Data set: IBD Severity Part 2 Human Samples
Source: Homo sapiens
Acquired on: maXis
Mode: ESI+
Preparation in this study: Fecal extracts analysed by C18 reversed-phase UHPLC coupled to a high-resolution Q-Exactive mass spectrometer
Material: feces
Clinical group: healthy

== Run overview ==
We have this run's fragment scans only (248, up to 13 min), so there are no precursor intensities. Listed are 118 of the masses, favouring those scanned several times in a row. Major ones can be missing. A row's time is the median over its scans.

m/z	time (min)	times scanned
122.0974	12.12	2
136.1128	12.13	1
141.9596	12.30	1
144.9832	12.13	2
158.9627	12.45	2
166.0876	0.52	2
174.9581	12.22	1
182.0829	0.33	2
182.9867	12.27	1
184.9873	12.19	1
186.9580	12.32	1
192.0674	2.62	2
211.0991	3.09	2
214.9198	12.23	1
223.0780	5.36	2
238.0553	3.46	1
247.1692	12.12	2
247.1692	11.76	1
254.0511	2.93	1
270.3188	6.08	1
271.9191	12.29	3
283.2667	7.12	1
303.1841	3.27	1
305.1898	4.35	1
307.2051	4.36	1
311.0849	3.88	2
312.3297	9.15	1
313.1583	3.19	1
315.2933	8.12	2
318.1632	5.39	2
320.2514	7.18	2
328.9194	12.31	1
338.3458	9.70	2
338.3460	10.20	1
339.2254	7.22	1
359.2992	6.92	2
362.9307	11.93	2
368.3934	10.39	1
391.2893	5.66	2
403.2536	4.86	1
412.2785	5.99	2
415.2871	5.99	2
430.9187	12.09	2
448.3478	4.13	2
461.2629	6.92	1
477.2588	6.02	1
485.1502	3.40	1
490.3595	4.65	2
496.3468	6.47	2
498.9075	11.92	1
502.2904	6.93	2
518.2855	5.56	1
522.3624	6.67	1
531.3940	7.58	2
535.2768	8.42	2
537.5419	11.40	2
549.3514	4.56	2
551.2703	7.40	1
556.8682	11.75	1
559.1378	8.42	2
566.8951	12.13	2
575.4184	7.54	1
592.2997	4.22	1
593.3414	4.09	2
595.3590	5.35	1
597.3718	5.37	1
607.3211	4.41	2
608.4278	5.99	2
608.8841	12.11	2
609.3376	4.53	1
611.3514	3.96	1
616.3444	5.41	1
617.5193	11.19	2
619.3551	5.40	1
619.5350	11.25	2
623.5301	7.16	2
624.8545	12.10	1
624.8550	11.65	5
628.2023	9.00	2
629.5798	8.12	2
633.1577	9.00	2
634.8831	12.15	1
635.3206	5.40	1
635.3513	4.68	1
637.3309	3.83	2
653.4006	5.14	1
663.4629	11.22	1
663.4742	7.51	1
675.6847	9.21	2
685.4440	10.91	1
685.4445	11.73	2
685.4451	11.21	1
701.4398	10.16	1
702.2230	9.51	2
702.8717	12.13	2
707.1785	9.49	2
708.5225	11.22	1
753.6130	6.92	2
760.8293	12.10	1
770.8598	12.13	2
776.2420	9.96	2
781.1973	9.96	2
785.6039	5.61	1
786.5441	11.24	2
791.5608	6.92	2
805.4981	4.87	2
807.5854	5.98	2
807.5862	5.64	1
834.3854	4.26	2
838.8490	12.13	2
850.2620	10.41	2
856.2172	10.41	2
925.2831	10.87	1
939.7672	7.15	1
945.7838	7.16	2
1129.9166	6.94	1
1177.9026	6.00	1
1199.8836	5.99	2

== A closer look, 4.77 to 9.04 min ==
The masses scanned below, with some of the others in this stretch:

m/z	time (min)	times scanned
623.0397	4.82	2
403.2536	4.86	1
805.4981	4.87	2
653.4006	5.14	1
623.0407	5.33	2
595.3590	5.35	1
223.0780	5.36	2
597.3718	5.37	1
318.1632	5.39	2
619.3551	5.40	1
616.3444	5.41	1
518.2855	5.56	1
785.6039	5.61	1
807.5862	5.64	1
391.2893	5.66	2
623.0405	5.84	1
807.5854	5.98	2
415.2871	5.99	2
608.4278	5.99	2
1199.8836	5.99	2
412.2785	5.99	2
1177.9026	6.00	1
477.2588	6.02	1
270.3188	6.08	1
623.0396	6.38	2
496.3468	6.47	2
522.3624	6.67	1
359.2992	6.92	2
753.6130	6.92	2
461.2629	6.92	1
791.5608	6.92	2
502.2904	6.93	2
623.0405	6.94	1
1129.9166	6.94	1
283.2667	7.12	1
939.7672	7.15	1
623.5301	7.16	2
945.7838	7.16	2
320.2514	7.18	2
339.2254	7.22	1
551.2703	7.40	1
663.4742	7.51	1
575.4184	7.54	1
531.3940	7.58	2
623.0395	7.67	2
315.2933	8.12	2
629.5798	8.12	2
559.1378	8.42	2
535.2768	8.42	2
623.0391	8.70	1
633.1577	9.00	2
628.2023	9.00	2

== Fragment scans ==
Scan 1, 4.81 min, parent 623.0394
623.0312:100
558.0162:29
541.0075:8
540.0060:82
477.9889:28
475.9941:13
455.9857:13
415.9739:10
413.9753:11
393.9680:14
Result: Reads as inorganic or metal-containing ion. This scan alone may not settle the call. Estimated probability 0.73.

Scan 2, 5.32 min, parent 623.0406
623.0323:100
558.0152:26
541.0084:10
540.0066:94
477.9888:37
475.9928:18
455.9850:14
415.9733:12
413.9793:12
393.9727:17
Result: Reads as inorganic or metal-containing ion. This scan alone may not settle the call. Estimated probability 0.73.

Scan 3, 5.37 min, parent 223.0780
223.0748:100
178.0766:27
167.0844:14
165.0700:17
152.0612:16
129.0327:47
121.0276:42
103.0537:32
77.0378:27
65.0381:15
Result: Ion C15H11O2+, likely [M+H]+ of C15H10O2; structure open. Estimated probability 0.84.
Annotated peaks: 65.0381 C5H5+; 77.0378 C6H5+; 103.0537 C8H7+; 121.0276 C7H5O2+; 129.0327 C9H5O+ (C6H6O lost); 165.0700 C13H9+ (C2H2O2 lost); 167.0844 C13H11+ (C2O2 lost); 223.0748 precursor

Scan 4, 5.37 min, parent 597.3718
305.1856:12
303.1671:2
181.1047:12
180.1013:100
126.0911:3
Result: Ion formula probably C33H49N4O6+. This scan alone may not settle the call. Estimated probability 0.64.
Ranked candidates for C33H48N4O6 [M+H]+: Stercobilinogen, CCC1C(=O)NC(Cc2[nH]c(Cc3[nH]c(CC4NC(=O)C(C)C4CC)c(C)c3CCC(=O)O)c(CCC(=O)O)c2C)C1C, p=0.38; something else, p=0.62
Annotated peaks: 180.1013 C10H14NO2+

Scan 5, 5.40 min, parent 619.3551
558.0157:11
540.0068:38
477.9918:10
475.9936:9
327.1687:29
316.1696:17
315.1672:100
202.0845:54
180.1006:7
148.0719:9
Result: [M+Na]+ of C33H48N4O6; best candidate, uncertain: Stercobilinogen, CCC1C(=O)NC(Cc2[nH]c(Cc3[nH]c(CC4NC(=O)C(C)C4CC)c(C)c3CCC(=O)O)c(CCC(=O)O)c2C)C1C. This scan alone may not settle the call. Estimated probability 0.57.
Ranked candidates for C33H48N4O6 [M+Na]+: Stercobilinogen, CCC1C(=O)NC(Cc2[nH]c(Cc3[nH]c(CC4NC(=O)C(C)C4CC)c(C)c3CCC(=O)O)c(CCC(=O)O)c2C)C1C, p=0.57; something else, p=0.43

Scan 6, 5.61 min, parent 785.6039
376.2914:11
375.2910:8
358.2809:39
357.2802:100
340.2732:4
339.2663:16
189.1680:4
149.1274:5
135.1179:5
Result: Ion formula probably C48H81O8+. This scan alone may not settle the call. Estimated probability 0.56.
Annotated peaks: 135.1179 C10H15+; 339.2663 C24H35O+; 357.2802 C24H37O2+; 375.2910 C24H39O3+

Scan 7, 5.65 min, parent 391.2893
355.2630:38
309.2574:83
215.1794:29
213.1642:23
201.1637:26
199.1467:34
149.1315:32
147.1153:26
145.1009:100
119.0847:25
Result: Ion C24H39O4+, likely [M+H]+ of C24H38O4; structure open. Estimated probability 0.86. Likely class: Steroids and steroid derivatives. This scan alone may not settle the call.
Annotated peaks: 119.0847 C9H11+; 145.1009 C11H13+; 147.1153 C11H15+; 149.1315 C11H17+; 199.1467 C15H19+; 201.1637 C15H21+; 213.1642 C16H21+; 215.1794 C16H23+; 309.2574 C23H33+; 355.2630 C24H35O2+ (2 H2O lost)

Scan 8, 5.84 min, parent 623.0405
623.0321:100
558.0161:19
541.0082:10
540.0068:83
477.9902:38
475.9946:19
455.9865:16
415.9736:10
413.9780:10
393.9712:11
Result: Reads as inorganic or metal-containing ion. This scan alone may not settle the call. Estimated probability 0.72.

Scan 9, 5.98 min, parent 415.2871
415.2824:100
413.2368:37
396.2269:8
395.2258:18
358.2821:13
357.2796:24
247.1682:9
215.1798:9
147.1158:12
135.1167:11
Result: Composition C24H40NaO4+; not identified further. Estimated probability 1.00. Likely class: Steroids and steroid derivatives.
Annotated peaks: 135.1167 C10H15+; 147.1158 C11H15+; 215.1798 C16H23+; 357.2796 C24H37O2+; 415.2824 precursor

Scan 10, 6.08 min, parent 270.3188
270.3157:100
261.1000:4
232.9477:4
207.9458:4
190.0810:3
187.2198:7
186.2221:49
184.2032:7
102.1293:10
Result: Ion formula probably C18H40N+. This scan alone may not settle the call. Estimated probability 0.80.
Annotated peaks: 184.2032 C12H26N+ (C6H14 lost); 186.2221 C12H28N+ (C6H12 lost); 270.3157 precursor

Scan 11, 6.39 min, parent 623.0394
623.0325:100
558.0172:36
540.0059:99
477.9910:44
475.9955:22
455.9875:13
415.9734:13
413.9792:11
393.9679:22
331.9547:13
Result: Reads as inorganic or metal-containing ion. This scan alone may not settle the call. Estimated probability 0.74.

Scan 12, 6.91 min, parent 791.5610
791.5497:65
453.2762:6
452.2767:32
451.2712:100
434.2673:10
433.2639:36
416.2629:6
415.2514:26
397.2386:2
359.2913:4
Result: Composition C48H80KO6+; not identified further. This ion alone may not settle the call. Some main peaks are unassigned, so the spectrum may be mixed.

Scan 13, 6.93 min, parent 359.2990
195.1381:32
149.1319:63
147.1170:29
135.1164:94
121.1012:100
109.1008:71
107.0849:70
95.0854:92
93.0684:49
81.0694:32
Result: Ion formula probably C24H39O2+. This scan alone may not settle the call. Estimated probability 0.79.
Annotated peaks: 81.0694 C6H9+; 93.0684 C7H9+; 95.0854 C7H11+; 107.0849 C8H11+; 109.1008 C8H13+; 121.1012 C9H13+; 135.1164 C10H15+; 147.1170 C11H15+; 149.1319 C11H17+; 195.1381 C12H19O2+

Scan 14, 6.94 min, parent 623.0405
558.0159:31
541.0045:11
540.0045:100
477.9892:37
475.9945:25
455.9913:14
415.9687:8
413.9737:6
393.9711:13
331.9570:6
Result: Reads as inorganic or metal-containing ion. This scan alone may not settle the call. Estimated probability 0.75.

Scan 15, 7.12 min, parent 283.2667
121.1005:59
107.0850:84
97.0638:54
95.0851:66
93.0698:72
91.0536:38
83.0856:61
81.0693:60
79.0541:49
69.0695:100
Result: Probably FA 18:1, C18H34O2, as [M+H]+. This scan alone may not settle the call. Estimated probability 0.83.
Annotated peaks: 69.0695 C5H9+; 79.0541 C6H7+; 81.0693 C6H9+; 83.0856 C6H11+; 91.0536 C7H7+; 93.0698 C7H9+; 95.0851 C7H11+; 97.0638 C6H9O+; 107.0850 C8H11+; 121.1005 C9H13+

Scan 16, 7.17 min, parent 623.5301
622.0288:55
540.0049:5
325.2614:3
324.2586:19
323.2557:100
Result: Ion formula probably C36H72NaO6+. This scan alone may not settle the call. Estimated probability 0.88.

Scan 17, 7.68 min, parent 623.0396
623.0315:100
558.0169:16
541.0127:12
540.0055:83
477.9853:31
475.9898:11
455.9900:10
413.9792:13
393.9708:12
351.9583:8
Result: Reads as inorganic or metal-containing ion. This scan alone may not settle the call. Estimated probability 0.76.

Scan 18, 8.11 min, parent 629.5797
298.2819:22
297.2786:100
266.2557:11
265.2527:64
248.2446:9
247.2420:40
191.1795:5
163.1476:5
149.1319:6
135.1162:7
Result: Ion formula probably C38H77O6+. This scan alone may not settle the call. Estimated probability 0.89.
Ranked candidates for C19H38O3 [2M+H]+: Methyl 12-hydroxyoctadecanoate, CCCCCCC(O)CCCCCCCCCCC(=O)OC, p=0.14; methyl 11-hydroxyoctadecanoate, CCCCCCCC(O)CCCCCCCCCC(=O)OC, p=0.10; methyl 10-hydroxyoctadecanoate, CCCCCCCCC(O)CCCCCCCCC(=O)OC, p=0.09; methyl (9R)-9-hydroxyoctadecanoate, CCCCCCCCCC(O)CCCCCCCC(=O)OC, p=0.04; methyl 14-hydroxyoctadecanoate, CCCCC(O)CCCCCCCCCCCCC(=O)OC, p=0.03; something else, p=0.60
Annotated peaks: 135.1162 C10H15+; 149.1319 C11H17+; 163.1476 C12H19+; 191.1795 C14H23+; 247.2420 C18H31+; 265.2527 C18H33O+; 297.2786 C19H37O2+

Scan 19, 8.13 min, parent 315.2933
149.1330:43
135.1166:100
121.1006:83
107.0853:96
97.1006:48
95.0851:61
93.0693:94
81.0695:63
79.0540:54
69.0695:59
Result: Ion formula probably C19H39O3+. This ion alone may not settle the call. Estimated probability 0.67.
Annotated peaks: 69.0695 C5H9+; 79.0540 C6H7+; 81.0695 C6H9+; 93.0693 C7H9+; 95.0851 C7H11+; 97.1006 C7H13+; 107.0853 C8H11+; 121.1006 C9H13+; 135.1166 C10H15+; 149.1330 C11H17+

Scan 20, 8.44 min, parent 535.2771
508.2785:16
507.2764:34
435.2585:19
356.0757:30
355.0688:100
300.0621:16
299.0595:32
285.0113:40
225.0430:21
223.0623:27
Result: Reads as siloxane background ion. Estimated probability 0.95.

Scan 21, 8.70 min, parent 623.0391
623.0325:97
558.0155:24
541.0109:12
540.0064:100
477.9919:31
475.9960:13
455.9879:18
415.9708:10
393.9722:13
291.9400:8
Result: Reads as inorganic or metal-containing ion. This scan alone may not settle the call. Estimated probability 0.77.

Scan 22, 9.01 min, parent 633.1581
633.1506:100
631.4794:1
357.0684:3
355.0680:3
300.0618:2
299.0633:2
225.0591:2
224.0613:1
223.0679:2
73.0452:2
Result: Reads as siloxane background ion. This scan alone may not settle the call. Estimated probability 0.92.

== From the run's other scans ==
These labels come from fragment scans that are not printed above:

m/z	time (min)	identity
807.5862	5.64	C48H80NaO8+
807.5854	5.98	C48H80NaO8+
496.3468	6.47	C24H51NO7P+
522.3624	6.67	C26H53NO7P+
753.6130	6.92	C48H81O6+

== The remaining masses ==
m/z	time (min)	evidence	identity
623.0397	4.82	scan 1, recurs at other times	probably an inorganic or metal-containing ion (perhaps background, or a peak's tail)
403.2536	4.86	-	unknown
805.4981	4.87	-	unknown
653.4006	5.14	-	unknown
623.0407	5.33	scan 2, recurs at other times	probably an inorganic or metal-containing ion (perhaps background, or a peak's tail)
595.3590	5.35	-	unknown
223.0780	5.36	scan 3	probably C15H10O2 [M+H]+
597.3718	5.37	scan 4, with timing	probably [M+H]+ of the molecule that gives 619.3551 (tentatively Stercobilinogen)
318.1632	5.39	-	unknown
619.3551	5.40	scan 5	tentatively Stercobilinogen, C33H48N4O6 [M+Na]+
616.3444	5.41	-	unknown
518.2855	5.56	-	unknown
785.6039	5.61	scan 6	tentatively C48H81O8+
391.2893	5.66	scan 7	probably C24H38O4 [M+H]+
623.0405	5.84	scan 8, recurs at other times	probably an inorganic or metal-containing ion (perhaps background, or a peak's tail)
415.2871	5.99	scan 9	C24H40NaO4+
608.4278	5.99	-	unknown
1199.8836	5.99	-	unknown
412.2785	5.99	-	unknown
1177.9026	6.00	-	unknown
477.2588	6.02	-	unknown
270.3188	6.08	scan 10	tentatively C18H40N+
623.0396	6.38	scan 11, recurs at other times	probably an inorganic or metal-containing ion (perhaps background, or a peak's tail)
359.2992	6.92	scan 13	tentatively C24H39O2+
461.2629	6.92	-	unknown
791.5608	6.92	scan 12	probably C48H80KO6+ (the spectrum may be mixed)
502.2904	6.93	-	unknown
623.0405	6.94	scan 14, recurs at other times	probably an inorganic or metal-containing ion (perhaps background, or a peak's tail)
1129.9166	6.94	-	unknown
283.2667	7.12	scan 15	likely FA 18:1, C18H34O2 [M+H]+
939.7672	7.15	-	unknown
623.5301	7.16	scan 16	tentatively C36H72NaO6+
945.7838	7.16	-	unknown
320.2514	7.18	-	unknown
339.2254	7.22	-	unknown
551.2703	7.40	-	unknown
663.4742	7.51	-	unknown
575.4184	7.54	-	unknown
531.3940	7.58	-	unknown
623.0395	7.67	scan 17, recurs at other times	probably an inorganic or metal-containing ion (perhaps background, or a peak's tail)
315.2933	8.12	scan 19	tentatively C19H39O3+
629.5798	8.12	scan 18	tentatively C38H77O6+
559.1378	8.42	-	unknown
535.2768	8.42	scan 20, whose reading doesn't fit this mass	unknown
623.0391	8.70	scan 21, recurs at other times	probably an inorganic or metal-containing ion (perhaps background, or a peak's tail)
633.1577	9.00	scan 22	probably a siloxane background ion
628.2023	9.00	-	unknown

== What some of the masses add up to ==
- At 5.40 min, 2 masses probably come from one molecule, tentatively Stercobilinogen (C33H48N4O6): 619.3551 [M+Na]+ and 597.3718 [M+H]+.